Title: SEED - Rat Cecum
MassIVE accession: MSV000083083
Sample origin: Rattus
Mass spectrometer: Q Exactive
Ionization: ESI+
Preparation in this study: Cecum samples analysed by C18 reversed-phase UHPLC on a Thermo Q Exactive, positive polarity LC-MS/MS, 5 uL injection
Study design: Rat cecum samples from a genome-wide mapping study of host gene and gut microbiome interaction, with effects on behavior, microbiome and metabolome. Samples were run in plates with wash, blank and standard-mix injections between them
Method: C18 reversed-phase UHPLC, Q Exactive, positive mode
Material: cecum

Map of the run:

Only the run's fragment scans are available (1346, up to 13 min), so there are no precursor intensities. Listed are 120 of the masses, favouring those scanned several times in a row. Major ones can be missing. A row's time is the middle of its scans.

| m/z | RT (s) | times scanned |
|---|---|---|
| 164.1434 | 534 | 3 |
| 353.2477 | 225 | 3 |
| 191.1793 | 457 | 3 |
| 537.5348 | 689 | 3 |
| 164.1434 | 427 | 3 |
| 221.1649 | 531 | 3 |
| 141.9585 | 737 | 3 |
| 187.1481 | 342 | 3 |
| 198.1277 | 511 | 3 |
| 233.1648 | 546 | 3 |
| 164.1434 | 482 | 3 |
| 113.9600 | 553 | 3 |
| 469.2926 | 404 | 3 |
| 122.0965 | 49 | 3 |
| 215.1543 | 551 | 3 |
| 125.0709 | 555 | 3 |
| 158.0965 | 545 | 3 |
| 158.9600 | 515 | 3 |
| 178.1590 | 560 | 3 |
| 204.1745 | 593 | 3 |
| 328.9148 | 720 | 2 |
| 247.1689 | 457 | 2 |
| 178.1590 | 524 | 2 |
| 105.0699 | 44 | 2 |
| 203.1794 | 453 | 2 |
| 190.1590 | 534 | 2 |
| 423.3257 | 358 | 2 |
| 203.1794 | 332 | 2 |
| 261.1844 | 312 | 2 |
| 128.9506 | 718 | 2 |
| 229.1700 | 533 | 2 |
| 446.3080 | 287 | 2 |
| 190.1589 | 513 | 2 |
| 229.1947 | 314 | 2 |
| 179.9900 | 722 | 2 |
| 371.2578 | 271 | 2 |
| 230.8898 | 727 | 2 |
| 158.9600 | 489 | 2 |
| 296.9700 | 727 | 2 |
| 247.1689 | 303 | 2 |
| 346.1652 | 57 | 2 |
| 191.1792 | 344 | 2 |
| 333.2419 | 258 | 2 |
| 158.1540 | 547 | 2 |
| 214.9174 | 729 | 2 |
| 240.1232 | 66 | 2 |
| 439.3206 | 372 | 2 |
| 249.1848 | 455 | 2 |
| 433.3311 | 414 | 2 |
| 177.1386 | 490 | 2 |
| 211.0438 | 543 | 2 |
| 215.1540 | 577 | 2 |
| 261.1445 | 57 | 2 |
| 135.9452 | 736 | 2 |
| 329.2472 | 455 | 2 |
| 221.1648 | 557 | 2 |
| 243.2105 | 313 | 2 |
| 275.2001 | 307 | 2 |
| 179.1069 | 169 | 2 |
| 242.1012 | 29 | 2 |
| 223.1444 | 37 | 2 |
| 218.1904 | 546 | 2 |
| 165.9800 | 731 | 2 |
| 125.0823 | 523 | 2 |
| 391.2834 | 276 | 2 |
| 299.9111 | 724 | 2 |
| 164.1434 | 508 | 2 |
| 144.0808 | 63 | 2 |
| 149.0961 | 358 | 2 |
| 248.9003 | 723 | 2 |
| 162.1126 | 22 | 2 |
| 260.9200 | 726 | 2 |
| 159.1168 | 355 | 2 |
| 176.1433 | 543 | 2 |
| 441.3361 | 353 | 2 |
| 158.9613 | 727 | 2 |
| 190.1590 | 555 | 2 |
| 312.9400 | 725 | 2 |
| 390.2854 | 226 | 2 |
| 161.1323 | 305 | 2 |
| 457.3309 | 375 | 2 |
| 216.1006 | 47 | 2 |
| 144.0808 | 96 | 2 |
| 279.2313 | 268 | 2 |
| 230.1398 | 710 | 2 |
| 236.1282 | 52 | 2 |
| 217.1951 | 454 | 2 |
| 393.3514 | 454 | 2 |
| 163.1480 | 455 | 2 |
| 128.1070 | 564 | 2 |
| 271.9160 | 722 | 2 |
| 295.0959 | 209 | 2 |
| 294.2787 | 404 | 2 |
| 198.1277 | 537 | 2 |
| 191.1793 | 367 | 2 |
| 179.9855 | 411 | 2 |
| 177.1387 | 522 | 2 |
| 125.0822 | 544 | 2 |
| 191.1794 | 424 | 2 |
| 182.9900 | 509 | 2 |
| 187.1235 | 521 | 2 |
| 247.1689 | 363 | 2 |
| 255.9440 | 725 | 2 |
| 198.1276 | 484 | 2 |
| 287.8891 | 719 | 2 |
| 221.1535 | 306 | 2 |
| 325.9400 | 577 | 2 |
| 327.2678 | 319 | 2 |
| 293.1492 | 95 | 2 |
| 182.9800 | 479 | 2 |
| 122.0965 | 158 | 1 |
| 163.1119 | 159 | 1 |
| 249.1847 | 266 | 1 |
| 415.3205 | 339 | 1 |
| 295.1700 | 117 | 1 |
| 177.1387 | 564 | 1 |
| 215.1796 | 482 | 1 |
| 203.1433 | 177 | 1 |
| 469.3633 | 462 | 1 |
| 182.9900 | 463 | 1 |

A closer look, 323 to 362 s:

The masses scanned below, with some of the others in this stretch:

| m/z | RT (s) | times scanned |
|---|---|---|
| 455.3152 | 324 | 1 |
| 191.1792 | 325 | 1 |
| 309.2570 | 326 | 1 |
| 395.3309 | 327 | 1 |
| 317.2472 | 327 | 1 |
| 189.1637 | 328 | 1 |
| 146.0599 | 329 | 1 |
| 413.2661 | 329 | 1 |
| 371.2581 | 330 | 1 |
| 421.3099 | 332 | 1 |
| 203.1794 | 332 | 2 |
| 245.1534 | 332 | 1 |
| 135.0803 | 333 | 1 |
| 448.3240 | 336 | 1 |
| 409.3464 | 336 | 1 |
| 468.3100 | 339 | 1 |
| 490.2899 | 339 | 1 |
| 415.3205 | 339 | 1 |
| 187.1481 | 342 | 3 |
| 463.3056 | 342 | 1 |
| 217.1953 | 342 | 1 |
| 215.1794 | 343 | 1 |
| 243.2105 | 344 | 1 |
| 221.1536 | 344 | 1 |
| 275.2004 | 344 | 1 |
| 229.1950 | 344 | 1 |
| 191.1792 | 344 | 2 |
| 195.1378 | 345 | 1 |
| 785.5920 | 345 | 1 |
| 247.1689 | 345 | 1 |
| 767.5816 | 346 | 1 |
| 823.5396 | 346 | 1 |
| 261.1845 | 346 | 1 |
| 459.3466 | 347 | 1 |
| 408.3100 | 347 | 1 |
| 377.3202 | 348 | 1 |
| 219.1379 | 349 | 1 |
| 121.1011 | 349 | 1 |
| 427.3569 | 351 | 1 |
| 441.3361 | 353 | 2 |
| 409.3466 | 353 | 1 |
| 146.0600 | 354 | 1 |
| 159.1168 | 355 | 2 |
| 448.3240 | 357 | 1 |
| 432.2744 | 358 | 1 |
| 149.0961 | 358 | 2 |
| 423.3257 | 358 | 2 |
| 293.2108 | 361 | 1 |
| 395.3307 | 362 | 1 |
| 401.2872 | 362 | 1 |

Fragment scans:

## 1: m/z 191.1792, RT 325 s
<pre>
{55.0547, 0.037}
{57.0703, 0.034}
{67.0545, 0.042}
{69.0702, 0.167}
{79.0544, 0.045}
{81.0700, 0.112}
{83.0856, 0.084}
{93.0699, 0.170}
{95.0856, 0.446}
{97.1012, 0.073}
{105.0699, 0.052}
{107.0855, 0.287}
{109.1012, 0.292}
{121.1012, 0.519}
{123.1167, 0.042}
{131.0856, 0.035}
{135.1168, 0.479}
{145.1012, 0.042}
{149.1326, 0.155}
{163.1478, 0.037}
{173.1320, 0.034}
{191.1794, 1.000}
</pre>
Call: The ion is C14H23+. Confidence 1.00.
Peaks:
  55.0547: C4H7+
  57.0703: C4H9+
  67.0545: C5H7+
  69.0702: C5H9+
  79.0544: C6H7+
  81.0700: C6H9+
  83.0856: C6H11+
  93.0699: C7H9+ (loss of C7H14)
  95.0856: C7H11+ (loss of C7H12)
  97.1012: C7H13+ (loss of C7H10)
  105.0699: C8H9+ (loss of C6H14)
  107.0855: C8H11+ (loss of C6H12)
  109.1012: C8H13+ (loss of C6H10)
  121.1012: C9H13+ (loss of C5H10)
  123.1167: C9H15+ (loss of C5H8)
  135.1168: C10H15+ (loss of C4H8)
  149.1326: C11H17+ (loss of C3H6)
  163.1478: C12H19+ (loss of C2H4)
  191.1794: precursor

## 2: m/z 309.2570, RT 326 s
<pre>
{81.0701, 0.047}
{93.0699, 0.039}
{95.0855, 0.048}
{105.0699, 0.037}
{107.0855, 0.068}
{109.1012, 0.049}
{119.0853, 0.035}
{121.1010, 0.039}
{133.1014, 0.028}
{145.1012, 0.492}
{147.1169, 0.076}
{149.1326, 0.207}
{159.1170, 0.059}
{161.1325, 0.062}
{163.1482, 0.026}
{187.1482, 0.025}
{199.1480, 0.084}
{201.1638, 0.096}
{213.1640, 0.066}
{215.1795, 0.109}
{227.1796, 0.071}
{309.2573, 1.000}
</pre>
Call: The ion is C23H33+. May be an in-source fragment. Confidence 0.96.
Peaks:
  81.0701: C6H9+
  93.0699: C7H9+
  95.0855: C7H11+
  105.0699: C8H9+
  107.0855: C8H11+
  109.1012: C8H13+
  119.0853: C9H11+
  121.1010: C9H13+
  133.1014: C10H13+
  145.1012: C11H13+
  147.1169: C11H15+
  149.1326: C11H17+
  159.1170: C12H15+
  161.1325: C12H17+
  163.1482: C12H19+
  187.1482: C14H19+
  199.1480: C15H19+
  201.1638: C15H21+
  213.1640: C16H21+ (loss of C7H12)
  215.1795: C16H23+ (loss of C7H10)
  227.1796: C17H23+ (loss of C6H10)
  309.2573: precursor

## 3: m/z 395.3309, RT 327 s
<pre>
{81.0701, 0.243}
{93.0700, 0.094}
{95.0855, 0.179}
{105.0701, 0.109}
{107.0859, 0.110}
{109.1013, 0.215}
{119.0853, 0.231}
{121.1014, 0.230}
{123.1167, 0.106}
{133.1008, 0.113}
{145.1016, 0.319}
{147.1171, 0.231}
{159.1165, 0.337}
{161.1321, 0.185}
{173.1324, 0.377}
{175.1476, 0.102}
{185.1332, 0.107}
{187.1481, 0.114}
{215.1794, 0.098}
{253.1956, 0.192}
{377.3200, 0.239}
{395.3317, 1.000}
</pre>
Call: The ion is C28H43O+. Confidence 1.00. Class: Steroids and steroid derivatives.
Peaks:
  81.0701: C6H9+
  93.0700: C7H9+
  95.0855: C7H11+
  105.0701: C8H9+
  107.0859: C8H11+
  109.1013: C8H13+
  119.0853: C9H11+
  121.1014: C9H13+
  123.1167: C9H15+
  133.1008: C10H13+
  145.1016: C11H13+
  147.1171: C11H15+
  159.1165: C12H15+
  161.1321: C12H17+
  173.1324: C13H17+
  175.1476: C13H19+
  185.1332: C14H17+
  187.1481: C14H19+
  215.1794: C16H23+
  253.1956: C19H25+
  377.3200: C28H41+ (loss of H2O)
  395.3317: precursor

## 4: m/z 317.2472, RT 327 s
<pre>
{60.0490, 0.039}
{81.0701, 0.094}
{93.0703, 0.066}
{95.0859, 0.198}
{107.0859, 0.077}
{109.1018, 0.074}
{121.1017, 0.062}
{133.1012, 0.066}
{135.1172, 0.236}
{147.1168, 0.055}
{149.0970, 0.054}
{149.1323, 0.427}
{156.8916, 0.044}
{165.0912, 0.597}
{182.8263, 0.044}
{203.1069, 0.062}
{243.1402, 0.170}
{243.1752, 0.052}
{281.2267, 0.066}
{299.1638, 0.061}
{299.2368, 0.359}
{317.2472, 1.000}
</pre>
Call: Ion C21H33O2+, likely [M+H]+ of C21H32O2; structure open. Confidence 0.72.
Peaks:
  81.0701: C6H9+
  93.0703: C7H9+
  95.0859: C7H11+
  107.0859: C8H11+
  109.1018: C8H13+
  121.1017: C9H13+
  133.1012: C10H13+
  135.1172: C10H15+
  147.1168: C11H15+
  149.0970: C10H13O+
  149.1323: C11H17+
  165.0912: C10H13O2+
  203.1069: C13H15O2+
  243.1752: C17H23O+ (loss of C4H10O)
  281.2267: C21H29+ (loss of 2 H2O)
  299.2368: C21H31O+ (loss of H2O)
  317.2472: precursor
Structure candidates for C21H32O2 [M+H]+, most likely first:
  CC1CC23CCC4C(C)(C)C(C(=O)O)=CCC4(C)C2CCC1C3 22%
  C=C1CC23CCC4C(C)(C(=O)O)CCCC4(C)C2CCC1(C)C3 8%
  pregnenolone, CC(=O)C1CCC2C3CC=C4CC(O)CCC4(C)C3CCC12C 5%
  3-Ethynyl-5alpha-androstane-3beta,17beta-diol, C#CC1(O)CCC2(C)C(CCC3C4CCC(O)C4(C)CCC32)C1 4%
  other 61%

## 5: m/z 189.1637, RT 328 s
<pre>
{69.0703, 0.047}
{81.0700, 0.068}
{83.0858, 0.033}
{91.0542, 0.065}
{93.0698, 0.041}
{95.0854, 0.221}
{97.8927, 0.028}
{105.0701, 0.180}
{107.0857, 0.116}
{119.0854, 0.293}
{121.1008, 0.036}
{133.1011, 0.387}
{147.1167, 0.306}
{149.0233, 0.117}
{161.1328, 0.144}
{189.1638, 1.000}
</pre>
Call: The ion is C14H21+. Confidence 1.00.
Peaks:
  69.0703: C5H9+
  81.0700: C6H9+
  83.0858: C6H11+
  91.0542: C7H7+ (loss of C7H14)
  93.0698: C7H9+ (loss of C7H12)
  95.0854: C7H11+ (loss of C7H10)
  105.0701: C8H9+ (loss of C6H12)
  107.0857: C8H11+ (loss of C6H10)
  119.0854: C9H11+ (loss of C5H10)
  121.1008: C9H13+ (loss of C5H8)
  133.1011: C10H13+ (loss of C4H8)
  147.1167: C11H15+ (loss of C3H6)
  161.1328: C12H17+ (loss of C2H4)
  189.1638: precursor

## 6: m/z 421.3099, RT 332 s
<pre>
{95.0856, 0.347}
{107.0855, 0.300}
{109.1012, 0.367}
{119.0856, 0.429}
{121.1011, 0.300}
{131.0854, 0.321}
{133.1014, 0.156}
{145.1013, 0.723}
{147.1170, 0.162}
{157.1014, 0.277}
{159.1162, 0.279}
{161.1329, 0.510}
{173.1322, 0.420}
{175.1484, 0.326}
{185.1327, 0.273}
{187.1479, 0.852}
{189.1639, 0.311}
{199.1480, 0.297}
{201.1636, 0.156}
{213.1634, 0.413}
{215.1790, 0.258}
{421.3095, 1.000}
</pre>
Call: The ion is C29H41O2+. Confidence 0.99.
Peaks:
  95.0856: C7H11+
  107.0855: C8H11+
  109.1012: C8H13+
  119.0856: C9H11+
  121.1011: C9H13+
  131.0854: C10H11+
  133.1014: C10H13+
  145.1013: C11H13+
  147.1170: C11H15+
  157.1014: C12H13+
  159.1162: C12H15+
  161.1329: C12H17+
  173.1322: C13H17+
  175.1484: C13H19+
  185.1327: C14H17+
  187.1479: C14H19+
  189.1639: C14H21+
  199.1480: C15H19+
  201.1636: C15H21+
  213.1634: C16H21+
  215.1790: C16H23+
  421.3095: precursor

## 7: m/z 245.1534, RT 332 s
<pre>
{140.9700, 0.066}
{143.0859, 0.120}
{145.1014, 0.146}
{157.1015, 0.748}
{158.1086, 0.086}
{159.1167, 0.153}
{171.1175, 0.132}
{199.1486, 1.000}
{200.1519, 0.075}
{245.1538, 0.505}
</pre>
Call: The ion is C16H21O2+. Confidence 0.99.
Peaks:
  143.0859: C11H11+
  145.1014: C11H13+
  157.1015: C12H13+ (loss of C4H8O2)
  159.1167: C12H15+ (loss of C4H6O2)
  171.1175: C13H15+ (loss of C3H6O2)
  199.1486: C15H19+ (loss of CH2O2)
  245.1538: precursor

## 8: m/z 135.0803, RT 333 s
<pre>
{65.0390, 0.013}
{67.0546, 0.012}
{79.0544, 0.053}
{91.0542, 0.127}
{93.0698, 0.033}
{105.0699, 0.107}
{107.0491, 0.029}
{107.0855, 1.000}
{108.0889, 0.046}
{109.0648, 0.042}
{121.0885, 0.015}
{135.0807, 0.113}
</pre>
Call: Ion C9H11O+, likely [M+H]+ of C9H10O; structure open. Confidence 0.88. Class: Benzene and substituted derivatives.
Peaks:
  79.0544: C6H7+ (loss of C3H4O)
  91.0542: C7H7+ (loss of C2H4O)
  105.0699: C8H9+ (loss of CH2O)
  107.0855: C8H11+ (loss of CO)
  109.0648: C7H9O+ (loss of C2H2)
  135.0807: precursor
Structure candidates for C9H10O [M+H]+, most likely first:
  3,4-Dimethylbenzaldehyde, Cc1ccc(C=O)cc1C 15%
  2,4-Dimethylbenzaldehyde, Cc1ccc(C=O)c(C)c1 7%
  3,5-Dimethylbenzaldehyde, Cc1cc(C)cc(C=O)c1 4%
  other 74%

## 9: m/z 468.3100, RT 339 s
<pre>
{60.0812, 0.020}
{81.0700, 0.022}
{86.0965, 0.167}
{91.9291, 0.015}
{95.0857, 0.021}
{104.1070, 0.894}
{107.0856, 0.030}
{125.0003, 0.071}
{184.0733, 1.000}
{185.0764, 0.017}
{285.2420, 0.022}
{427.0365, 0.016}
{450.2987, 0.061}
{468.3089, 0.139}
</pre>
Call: Fragments are those of a lysophosphatidylcholine. Mass fits LPC 14:0, C22H46NO7P, as [M+H]+.
Peaks:
  86.0965: C5H12N+
  104.1070: C5H14NO+
  125.0003: C2H6O4P+
  184.0733: C5H15NO4P+
  450.2987: C22H45NO6P+ (loss of H2O)
  468.3089: precursor

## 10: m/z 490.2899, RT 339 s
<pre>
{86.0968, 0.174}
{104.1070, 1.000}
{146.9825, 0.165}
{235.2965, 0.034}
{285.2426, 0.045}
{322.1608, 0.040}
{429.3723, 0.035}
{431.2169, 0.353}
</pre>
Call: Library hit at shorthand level: LPC 14:0 | C22H46NO7P | [M+Na]+. Branching and the place of the chain on the backbone are not determined. Class: lysophosphatidylcholine.
Peaks:
  86.0968: C5H12N+
  104.1070: C5H14NO+
  146.9825: C2H5NaO4P+
  285.2426: C17H33O3+
  431.2169: C19H37NaO7P+ (loss of C3H9N)

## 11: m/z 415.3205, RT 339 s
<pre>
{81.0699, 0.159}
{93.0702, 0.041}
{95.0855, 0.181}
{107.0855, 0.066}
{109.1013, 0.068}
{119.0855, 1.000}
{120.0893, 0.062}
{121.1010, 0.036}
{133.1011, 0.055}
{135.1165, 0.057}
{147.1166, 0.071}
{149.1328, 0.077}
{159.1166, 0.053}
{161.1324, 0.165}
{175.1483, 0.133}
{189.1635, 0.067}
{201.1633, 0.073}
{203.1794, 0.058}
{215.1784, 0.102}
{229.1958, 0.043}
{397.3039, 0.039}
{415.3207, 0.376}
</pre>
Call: The ion is C27H43O3+. Confidence 1.00. Class: Steroids and steroid derivatives.
Peaks:
  81.0699: C6H9+
  93.0702: C7H9+
  95.0855: C7H11+
  107.0855: C8H11+
  109.1013: C8H13+
  119.0855: C9H11+
  133.1011: C10H13+
  135.1165: C10H15+
  147.1166: C11H15+
  149.1328: C11H17+
  159.1166: C12H15+
  161.1324: C12H17+
  175.1483: C13H19+
  189.1635: C14H21+
  201.1633: C15H21+
  203.1794: C15H23+
  215.1784: C16H23+
  229.1958: C17H25+
  415.3207: precursor

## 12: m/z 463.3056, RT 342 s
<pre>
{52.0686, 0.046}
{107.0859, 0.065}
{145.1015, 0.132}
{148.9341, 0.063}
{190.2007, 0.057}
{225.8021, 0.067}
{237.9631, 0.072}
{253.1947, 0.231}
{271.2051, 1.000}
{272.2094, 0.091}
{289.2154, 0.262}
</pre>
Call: Ion C27H43O6+, likely [M+H]+ of C27H42O6; structure open. Confidence 0.96. Class: Steroids and steroid derivatives.
Peaks:
  107.0859: C8H11+
  145.1015: C11H13+
  253.1947: C19H25+
  271.2051: C19H27O+
  289.2154: C19H29O2+

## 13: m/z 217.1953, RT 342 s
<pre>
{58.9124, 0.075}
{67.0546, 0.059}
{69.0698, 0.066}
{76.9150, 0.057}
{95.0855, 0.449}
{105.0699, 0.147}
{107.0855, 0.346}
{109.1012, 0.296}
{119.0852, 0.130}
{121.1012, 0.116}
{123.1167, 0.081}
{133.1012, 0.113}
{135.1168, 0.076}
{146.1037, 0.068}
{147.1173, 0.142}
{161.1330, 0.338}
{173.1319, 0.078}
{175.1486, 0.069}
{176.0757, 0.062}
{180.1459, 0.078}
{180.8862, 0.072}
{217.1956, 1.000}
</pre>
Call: The ion is C16H25+. Confidence 1.00.
Peaks:
  67.0546: C5H7+
  69.0698: C5H9+
  95.0855: C7H11+
  105.0699: C8H9+
  107.0855: C8H11+
  109.1012: C8H13+
  119.0852: C9H11+ (loss of C7H14)
  121.1012: C9H13+ (loss of C7H12)
  123.1167: C9H15+ (loss of C7H10)
  133.1012: C10H13+ (loss of C6H12)
  135.1168: C10H15+ (loss of C6H10)
  147.1173: C11H15+ (loss of C5H10)
  161.1330: C12H17+ (loss of C4H8)
  173.1319: C13H17+ (loss of C3H8)
  175.1486: C13H19+ (loss of C3H6)
  217.1956: precursor

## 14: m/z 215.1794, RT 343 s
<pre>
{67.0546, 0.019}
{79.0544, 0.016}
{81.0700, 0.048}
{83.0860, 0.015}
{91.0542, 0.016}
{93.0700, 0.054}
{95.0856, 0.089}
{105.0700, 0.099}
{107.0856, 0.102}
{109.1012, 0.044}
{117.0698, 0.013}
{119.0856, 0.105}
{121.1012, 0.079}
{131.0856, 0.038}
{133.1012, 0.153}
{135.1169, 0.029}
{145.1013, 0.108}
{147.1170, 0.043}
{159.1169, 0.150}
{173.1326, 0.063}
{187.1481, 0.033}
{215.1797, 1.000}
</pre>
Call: The ion is C16H23+. Confidence 1.00.
Peaks:
  67.0546: C5H7+
  79.0544: C6H7+
  81.0700: C6H9+
  83.0860: C6H11+
  91.0542: C7H7+
  93.0700: C7H9+
  95.0856: C7H11+
  105.0700: C8H9+
  107.0856: C8H11+
  109.1012: C8H13+
  117.0698: C9H9+ (loss of C7H14)
  119.0856: C9H11+ (loss of C7H12)
  121.1012: C9H13+ (loss of C7H10)
  131.0856: C10H11+ (loss of C6H12)
  133.1012: C10H13+ (loss of C6H10)
  135.1169: C10H15+ (loss of C6H8)
  145.1013: C11H13+ (loss of C5H10)
  147.1170: C11H15+ (loss of C5H8)
  159.1169: C12H15+ (loss of C4H8)
  173.1326: C13H17+ (loss of C3H6)
  187.1481: C14H19+ (loss of C2H4)
  215.1797: precursor

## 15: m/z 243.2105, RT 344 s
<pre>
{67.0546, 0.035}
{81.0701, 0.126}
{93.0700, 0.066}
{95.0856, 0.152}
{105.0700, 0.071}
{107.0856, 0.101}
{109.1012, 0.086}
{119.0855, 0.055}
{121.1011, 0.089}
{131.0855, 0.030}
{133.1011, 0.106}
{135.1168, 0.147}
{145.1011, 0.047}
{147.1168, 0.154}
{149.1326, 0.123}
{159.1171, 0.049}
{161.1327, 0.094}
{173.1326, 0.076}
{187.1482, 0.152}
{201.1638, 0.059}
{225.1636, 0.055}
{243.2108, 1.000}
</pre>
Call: The ion is C18H27+. Confidence 1.00.
Peaks:
  67.0546: C5H7+
  81.0701: C6H9+
  93.0700: C7H9+
  95.0856: C7H11+
  105.0700: C8H9+
  107.0856: C8H11+
  109.1012: C8H13+
  119.0855: C9H11+
  121.1011: C9H13+
  131.0855: C10H11+
  133.1011: C10H13+
  135.1168: C10H15+
  145.1011: C11H13+ (loss of C7H14)
  147.1168: C11H15+ (loss of C7H12)
  149.1326: C11H17+ (loss of C7H10)
  159.1171: C12H15+ (loss of C6H12)
  161.1327: C12H17+ (loss of C6H10)
  173.1326: C13H17+ (loss of C5H10)
  187.1482: C14H19+ (loss of C4H8)
  201.1638: C15H21+ (loss of C3H6)
  243.2108: precursor

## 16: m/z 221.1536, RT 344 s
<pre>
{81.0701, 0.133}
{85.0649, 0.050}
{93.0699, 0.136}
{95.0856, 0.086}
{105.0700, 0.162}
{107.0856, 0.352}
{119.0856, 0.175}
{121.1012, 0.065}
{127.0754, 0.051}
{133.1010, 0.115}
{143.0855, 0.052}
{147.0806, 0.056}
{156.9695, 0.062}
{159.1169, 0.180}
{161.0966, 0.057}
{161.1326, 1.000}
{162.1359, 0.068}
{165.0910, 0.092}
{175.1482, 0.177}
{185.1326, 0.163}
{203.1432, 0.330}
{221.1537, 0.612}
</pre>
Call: The ion is C14H21O2+. Confidence 1.00.
Peaks:
  81.0701: C6H9+
  85.0649: C5H9O+
  93.0699: C7H9+
  95.0856: C7H11+
  105.0700: C8H9+
  107.0856: C8H11+
  119.0856: C9H11+
  121.1012: C9H13+
  127.0754: C7H11O2+ (loss of C7H10)
  133.1010: C10H13+ (loss of C4H8O2)
  143.0855: C11H11+
  147.0806: C10H11O+ (loss of C4H10O)
  159.1169: C12H15+ (loss of C2H6O2)
  161.0966: C11H13O+ (loss of C3H8O)
  161.1326: C12H17+ (loss of C2H4O2)
  165.0910: C10H13O2+ (loss of C4H8)
  175.1482: C13H19+ (loss of CH2O2)
  185.1326: C14H17+ (loss of 2 H2O)
  203.1432: C14H19O+ (loss of H2O)
  221.1537: precursor

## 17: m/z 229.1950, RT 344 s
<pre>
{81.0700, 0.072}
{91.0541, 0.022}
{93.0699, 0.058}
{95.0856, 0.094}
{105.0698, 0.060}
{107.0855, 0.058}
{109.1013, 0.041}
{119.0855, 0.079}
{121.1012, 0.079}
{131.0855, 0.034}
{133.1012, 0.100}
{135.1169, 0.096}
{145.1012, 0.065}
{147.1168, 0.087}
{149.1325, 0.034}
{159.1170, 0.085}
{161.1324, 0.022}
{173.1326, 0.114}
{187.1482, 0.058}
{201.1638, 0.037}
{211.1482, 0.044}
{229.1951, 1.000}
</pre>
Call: The ion is C17H25+. Confidence 0.99.
Peaks:
  81.0700: C6H9+
  91.0541: C7H7+
  93.0699: C7H9+
  95.0856: C7H11+
  105.0698: C8H9+
  107.0855: C8H11+
  109.1013: C8H13+
  119.0855: C9H11+
  121.1012: C9H13+
  131.0855: C10H11+ (loss of C7H14)
  133.1012: C10H13+ (loss of C7H12)
  135.1169: C10H15+ (loss of C7H10)
  145.1012: C11H13+ (loss of C6H12)
  147.1168: C11H15+ (loss of C6H10)
  149.1325: C11H17+ (loss of C6H8)
  159.1170: C12H15+ (loss of C5H10)
  161.1324: C12H17+ (loss of C5H8)
  173.1326: C13H17+ (loss of C4H8)
  187.1482: C14H19+ (loss of C3H6)
  201.1638: C15H21+ (loss of C2H4)
  229.1951: precursor

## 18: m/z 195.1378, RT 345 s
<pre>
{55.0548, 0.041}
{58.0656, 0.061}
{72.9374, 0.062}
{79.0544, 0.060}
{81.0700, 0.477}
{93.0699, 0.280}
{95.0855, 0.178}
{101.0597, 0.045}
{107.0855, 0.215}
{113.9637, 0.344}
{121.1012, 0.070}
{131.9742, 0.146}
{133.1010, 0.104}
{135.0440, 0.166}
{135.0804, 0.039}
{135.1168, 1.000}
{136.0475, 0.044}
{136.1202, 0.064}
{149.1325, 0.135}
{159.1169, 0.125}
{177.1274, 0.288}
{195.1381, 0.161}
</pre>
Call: Ion C12H19O2+, likely [M+H]+ of C12H18O2; structure open. Confidence 0.96. Class: Lactones.
Peaks:
  55.0548: C4H7+
  79.0544: C6H7+
  81.0700: C6H9+
  93.0699: C7H9+
  95.0855: C7H11+
  101.0597: C5H9O2+ (loss of C7H10)
  107.0855: C8H11+ (loss of C4H8O2)
  121.1012: C9H13+ (loss of C3H6O2)
  133.1010: C10H13+ (loss of C2H6O2)
  135.1168: C10H15+ (loss of C2H4O2)
  149.1325: C11H17+ (loss of CH2O2)
  159.1169: C12H15+ (loss of 2 H2O)
  177.1274: C12H17O+ (loss of H2O)
  195.1381: precursor

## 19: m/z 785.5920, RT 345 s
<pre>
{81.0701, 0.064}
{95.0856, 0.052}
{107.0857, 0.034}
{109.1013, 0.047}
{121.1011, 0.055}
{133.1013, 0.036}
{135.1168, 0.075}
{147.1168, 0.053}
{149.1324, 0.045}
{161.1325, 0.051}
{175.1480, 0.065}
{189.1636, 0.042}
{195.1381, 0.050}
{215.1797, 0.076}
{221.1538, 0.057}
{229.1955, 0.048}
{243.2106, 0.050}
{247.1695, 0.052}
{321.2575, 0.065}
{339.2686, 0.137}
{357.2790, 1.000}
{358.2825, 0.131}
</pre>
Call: The ion is C48H81O8+. Confidence 1.00. Class: Steroids and steroid derivatives.
Peaks:
  81.0701: C6H9+
  95.0856: C7H11+
  109.1013: C8H13+
  121.1011: C9H13+
  135.1168: C10H15+
  147.1168: C11H15+
  149.1324: C11H17+
  161.1325: C12H17+
  175.1480: C13H19+
  189.1636: C14H21+
  195.1381: C12H19O2+
  215.1797: C16H23+
  221.1538: C14H21O2+
  229.1955: C17H25+
  243.2106: C18H27+
  247.1695: C16H23O2+
  321.2575: C24H33+
  339.2686: C24H35O+
  357.2790: C24H37O2+

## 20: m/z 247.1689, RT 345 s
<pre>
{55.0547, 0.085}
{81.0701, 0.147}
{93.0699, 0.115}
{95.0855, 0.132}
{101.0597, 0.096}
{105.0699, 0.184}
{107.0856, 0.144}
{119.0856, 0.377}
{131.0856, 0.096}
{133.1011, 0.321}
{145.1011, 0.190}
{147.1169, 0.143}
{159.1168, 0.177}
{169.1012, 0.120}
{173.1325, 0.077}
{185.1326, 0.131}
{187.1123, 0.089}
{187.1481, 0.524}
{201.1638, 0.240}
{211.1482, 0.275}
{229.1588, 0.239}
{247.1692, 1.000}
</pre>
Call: The ion is C16H23O2+. May be an in-source fragment. Confidence 1.00.
Peaks:
  55.0547: C4H7+
  81.0701: C6H9+
  93.0699: C7H9+
  95.0855: C7H11+
  101.0597: C5H9O2+
  105.0699: C8H9+
  107.0856: C8H11+
  119.0856: C9H11+
  131.0856: C10H11+
  133.1011: C10H13+
  145.1011: C11H13+
  147.1169: C11H15+
  159.1168: C12H15+ (loss of C4H8O2)
  169.1012: C13H13+
  173.1325: C13H17+ (loss of C3H6O2)
  185.1326: C14H17+ (loss of C2H6O2)
  187.1123: C13H15O+ (loss of C3H8O)
  187.1481: C14H19+ (loss of C2H4O2)
  201.1638: C15H21+ (loss of CH2O2)
  211.1482: C16H19+ (loss of 2 H2O)
  229.1588: C16H21O+ (loss of H2O)
  247.1692: precursor

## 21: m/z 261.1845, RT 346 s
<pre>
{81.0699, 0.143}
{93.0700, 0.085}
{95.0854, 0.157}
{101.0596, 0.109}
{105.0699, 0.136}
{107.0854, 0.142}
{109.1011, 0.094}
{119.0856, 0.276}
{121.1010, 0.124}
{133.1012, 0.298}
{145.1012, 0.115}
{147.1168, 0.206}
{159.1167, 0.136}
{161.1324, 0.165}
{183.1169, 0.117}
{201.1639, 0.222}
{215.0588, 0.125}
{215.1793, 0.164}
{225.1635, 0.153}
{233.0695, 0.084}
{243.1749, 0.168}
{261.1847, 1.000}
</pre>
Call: The ion is C17H25O2+. May be an in-source fragment. Confidence 1.00.
Peaks:
  81.0699: C6H9+
  93.0700: C7H9+
  95.0854: C7H11+
  101.0596: C5H9O2+
  105.0699: C8H9+
  107.0854: C8H11+
  109.1011: C8H13+
  119.0856: C9H11+
  121.1010: C9H13+
  133.1012: C10H13+
  145.1012: C11H13+
  147.1168: C11H15+
  159.1167: C12H15+
  161.1324: C12H17+
  183.1169: C14H15+
  201.1639: C15H21+ (loss of C2H4O2)
  215.1793: C16H23+ (loss of CH2O2)
  225.1635: C17H21+ (loss of 2 H2O)
  243.1749: C17H23O+ (loss of H2O)
  261.1847: precursor

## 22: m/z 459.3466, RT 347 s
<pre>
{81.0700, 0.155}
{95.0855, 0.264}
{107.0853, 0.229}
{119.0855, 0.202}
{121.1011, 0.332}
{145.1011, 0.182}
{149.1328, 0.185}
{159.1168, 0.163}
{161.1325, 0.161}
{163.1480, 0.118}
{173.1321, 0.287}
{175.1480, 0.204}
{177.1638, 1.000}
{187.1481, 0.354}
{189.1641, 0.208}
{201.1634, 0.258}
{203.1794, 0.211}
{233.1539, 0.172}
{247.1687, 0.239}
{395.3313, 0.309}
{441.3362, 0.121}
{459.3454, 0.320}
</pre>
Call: Ion C29H47O4+, likely [M+H]+ of C29H46O4; structure open. Confidence 0.96. Class: Prenol lipids.
Peaks:
  81.0700: C6H9+
  95.0855: C7H11+
  107.0853: C8H11+
  119.0855: C9H11+
  121.1011: C9H13+
  145.1011: C11H13+
  149.1328: C11H17+
  159.1168: C12H15+
  161.1325: C12H17+
  163.1480: C12H19+
  173.1321: C13H17+
  175.1480: C13H19+
  177.1638: C13H21+
  187.1481: C14H19+
  189.1641: C14H21+
  201.1634: C15H21+
  203.1794: C15H23+
  233.1539: C15H21O2+
  247.1687: C16H23O2+
  395.3313: C28H43O+ (loss of CH2O2 + H2O)
  441.3362: C29H45O3+ (loss of H2O)
  459.3454: precursor

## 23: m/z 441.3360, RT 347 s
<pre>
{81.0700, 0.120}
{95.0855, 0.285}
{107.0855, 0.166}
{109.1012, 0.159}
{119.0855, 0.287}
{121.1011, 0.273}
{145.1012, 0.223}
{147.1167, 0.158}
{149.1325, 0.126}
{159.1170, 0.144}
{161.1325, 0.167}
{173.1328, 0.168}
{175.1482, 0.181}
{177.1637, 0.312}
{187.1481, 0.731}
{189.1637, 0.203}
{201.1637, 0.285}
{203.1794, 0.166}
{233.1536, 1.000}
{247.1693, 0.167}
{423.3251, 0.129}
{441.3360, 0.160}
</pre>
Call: The ion is C29H45O3+. Confidence 1.00. Class: Prenol lipids.
Peaks:
  81.0700: C6H9+
  95.0855: C7H11+
  107.0855: C8H11+
  109.1012: C8H13+
  119.0855: C9H11+
  121.1011: C9H13+
  145.1012: C11H13+
  147.1167: C11H15+
  149.1325: C11H17+
  159.1170: C12H15+
  161.1325: C12H17+
  173.1328: C13H17+
  175.1482: C13H19+
  177.1637: C13H21+
  187.1481: C14H19+
  189.1637: C14H21+
  201.1637: C15H21+
  203.1794: C15H23+
  233.1536: C15H21O2+
  247.1693: C16H23O2+
  423.3251: C29H43O2+ (loss of H2O)
  441.3360: precursor

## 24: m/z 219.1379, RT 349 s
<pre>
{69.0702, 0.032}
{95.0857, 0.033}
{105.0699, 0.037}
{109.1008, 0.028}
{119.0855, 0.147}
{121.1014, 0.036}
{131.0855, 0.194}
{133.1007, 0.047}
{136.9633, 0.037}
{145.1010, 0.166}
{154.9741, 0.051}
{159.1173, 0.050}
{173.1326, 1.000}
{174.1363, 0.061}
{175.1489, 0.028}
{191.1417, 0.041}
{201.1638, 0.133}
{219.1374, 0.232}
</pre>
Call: The ion is C14H19O2+. Confidence 1.00.
Peaks:
  119.0855: C9H11+
  131.0855: C10H11+ (loss of C4H8O2)
  133.1007: C10H13+ (loss of C4H6O2)
  145.1010: C11H13+ (loss of C3H6O2)
  159.1173: C12H15+ (loss of C2H4O2)
  173.1326: C13H17+ (loss of CH2O2)
  219.1374: precursor

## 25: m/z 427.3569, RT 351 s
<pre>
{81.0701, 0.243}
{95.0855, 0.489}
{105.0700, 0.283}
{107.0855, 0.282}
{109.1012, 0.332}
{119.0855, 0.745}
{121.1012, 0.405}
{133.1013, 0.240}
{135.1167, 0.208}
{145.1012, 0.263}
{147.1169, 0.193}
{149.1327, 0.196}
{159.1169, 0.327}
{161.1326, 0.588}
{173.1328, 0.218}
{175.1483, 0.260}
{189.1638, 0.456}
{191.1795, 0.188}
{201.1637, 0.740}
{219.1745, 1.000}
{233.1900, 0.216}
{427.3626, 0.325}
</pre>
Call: The ion is C29H47O2+. Confidence 1.00. Class: Prenol lipids.
Peaks:
  81.0701: C6H9+
  95.0855: C7H11+
  105.0700: C8H9+
  107.0855: C8H11+
  109.1012: C8H13+
  119.0855: C9H11+
  121.1012: C9H13+
  133.1013: C10H13+
  135.1167: C10H15+
  145.1012: C11H13+
  147.1169: C11H15+
  149.1327: C11H17+
  159.1169: C12H15+
  161.1326: C12H17+
  173.1328: C13H17+
  175.1483: C13H19+
  189.1638: C14H21+
  191.1795: C14H23+
  201.1637: C15H21+
  219.1745: C15H23O+
  233.1900: C16H25O+

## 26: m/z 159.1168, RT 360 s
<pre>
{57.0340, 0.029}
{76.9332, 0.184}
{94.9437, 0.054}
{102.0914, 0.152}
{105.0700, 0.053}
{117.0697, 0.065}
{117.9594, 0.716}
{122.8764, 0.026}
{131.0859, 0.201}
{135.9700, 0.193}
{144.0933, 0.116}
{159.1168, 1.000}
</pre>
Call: The ion is C12H15+. This scan alone may not settle the call.

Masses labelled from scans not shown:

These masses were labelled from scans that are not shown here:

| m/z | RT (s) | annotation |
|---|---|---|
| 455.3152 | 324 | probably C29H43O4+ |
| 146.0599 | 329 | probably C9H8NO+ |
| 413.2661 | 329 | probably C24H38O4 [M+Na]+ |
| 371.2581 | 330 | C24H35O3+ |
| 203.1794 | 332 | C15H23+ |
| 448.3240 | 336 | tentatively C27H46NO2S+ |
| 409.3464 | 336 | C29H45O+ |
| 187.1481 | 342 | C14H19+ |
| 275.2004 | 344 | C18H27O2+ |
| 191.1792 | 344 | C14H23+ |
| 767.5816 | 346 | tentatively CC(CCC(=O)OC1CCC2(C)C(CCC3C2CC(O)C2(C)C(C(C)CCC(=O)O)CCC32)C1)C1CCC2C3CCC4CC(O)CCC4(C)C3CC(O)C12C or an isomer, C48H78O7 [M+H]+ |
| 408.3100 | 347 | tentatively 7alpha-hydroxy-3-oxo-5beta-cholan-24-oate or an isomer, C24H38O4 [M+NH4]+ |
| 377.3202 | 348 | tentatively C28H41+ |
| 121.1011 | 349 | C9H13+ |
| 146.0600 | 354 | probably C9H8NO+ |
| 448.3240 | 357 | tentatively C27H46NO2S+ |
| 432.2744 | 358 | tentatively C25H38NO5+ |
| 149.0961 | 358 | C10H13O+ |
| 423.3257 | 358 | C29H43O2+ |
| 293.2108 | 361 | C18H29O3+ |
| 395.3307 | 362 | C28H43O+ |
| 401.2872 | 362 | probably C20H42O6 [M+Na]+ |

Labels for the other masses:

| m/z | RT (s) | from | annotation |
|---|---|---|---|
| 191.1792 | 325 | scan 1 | C14H23+ |
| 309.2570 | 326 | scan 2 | probably C23H33+ |
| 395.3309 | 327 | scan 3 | C28H43O+ |
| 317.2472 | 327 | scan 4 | probably C21H32O2 [M+H]+ |
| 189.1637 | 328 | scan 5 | C14H21+ |
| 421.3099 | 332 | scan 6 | C29H41O2+ |
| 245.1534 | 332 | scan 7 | C16H21O2+ |
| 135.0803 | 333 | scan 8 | probably C9H10O [M+H]+ |
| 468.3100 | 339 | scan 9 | LPC 14:0, C22H46NO7P [M+H]+ |
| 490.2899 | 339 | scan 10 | putatively LPC 14:0, C22H46NO7P [M+Na]+ |
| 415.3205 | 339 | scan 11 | C27H43O3+ |
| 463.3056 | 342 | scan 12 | probably C27H42O6 [M+H]+ |
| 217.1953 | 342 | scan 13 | C16H25+ |
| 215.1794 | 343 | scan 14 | C16H23+ |
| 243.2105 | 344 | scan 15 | C18H27+ |
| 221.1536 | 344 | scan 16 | C14H21O2+ |
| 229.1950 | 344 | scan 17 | C17H25+ |
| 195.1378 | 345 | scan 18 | probably C12H18O2 [M+H]+ |
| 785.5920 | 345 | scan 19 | C48H81O8+ |
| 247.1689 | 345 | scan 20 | C16H23O2+ |
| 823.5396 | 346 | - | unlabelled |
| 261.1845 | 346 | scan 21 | C17H25O2+ |
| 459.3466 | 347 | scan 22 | probably C29H46O4 [M+H]+ |
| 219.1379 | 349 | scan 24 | C14H19O2+ |
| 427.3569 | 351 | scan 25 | C29H47O2+ |
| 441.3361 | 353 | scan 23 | C29H45O3+ |
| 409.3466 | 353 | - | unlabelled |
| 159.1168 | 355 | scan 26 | probably C12H15+ |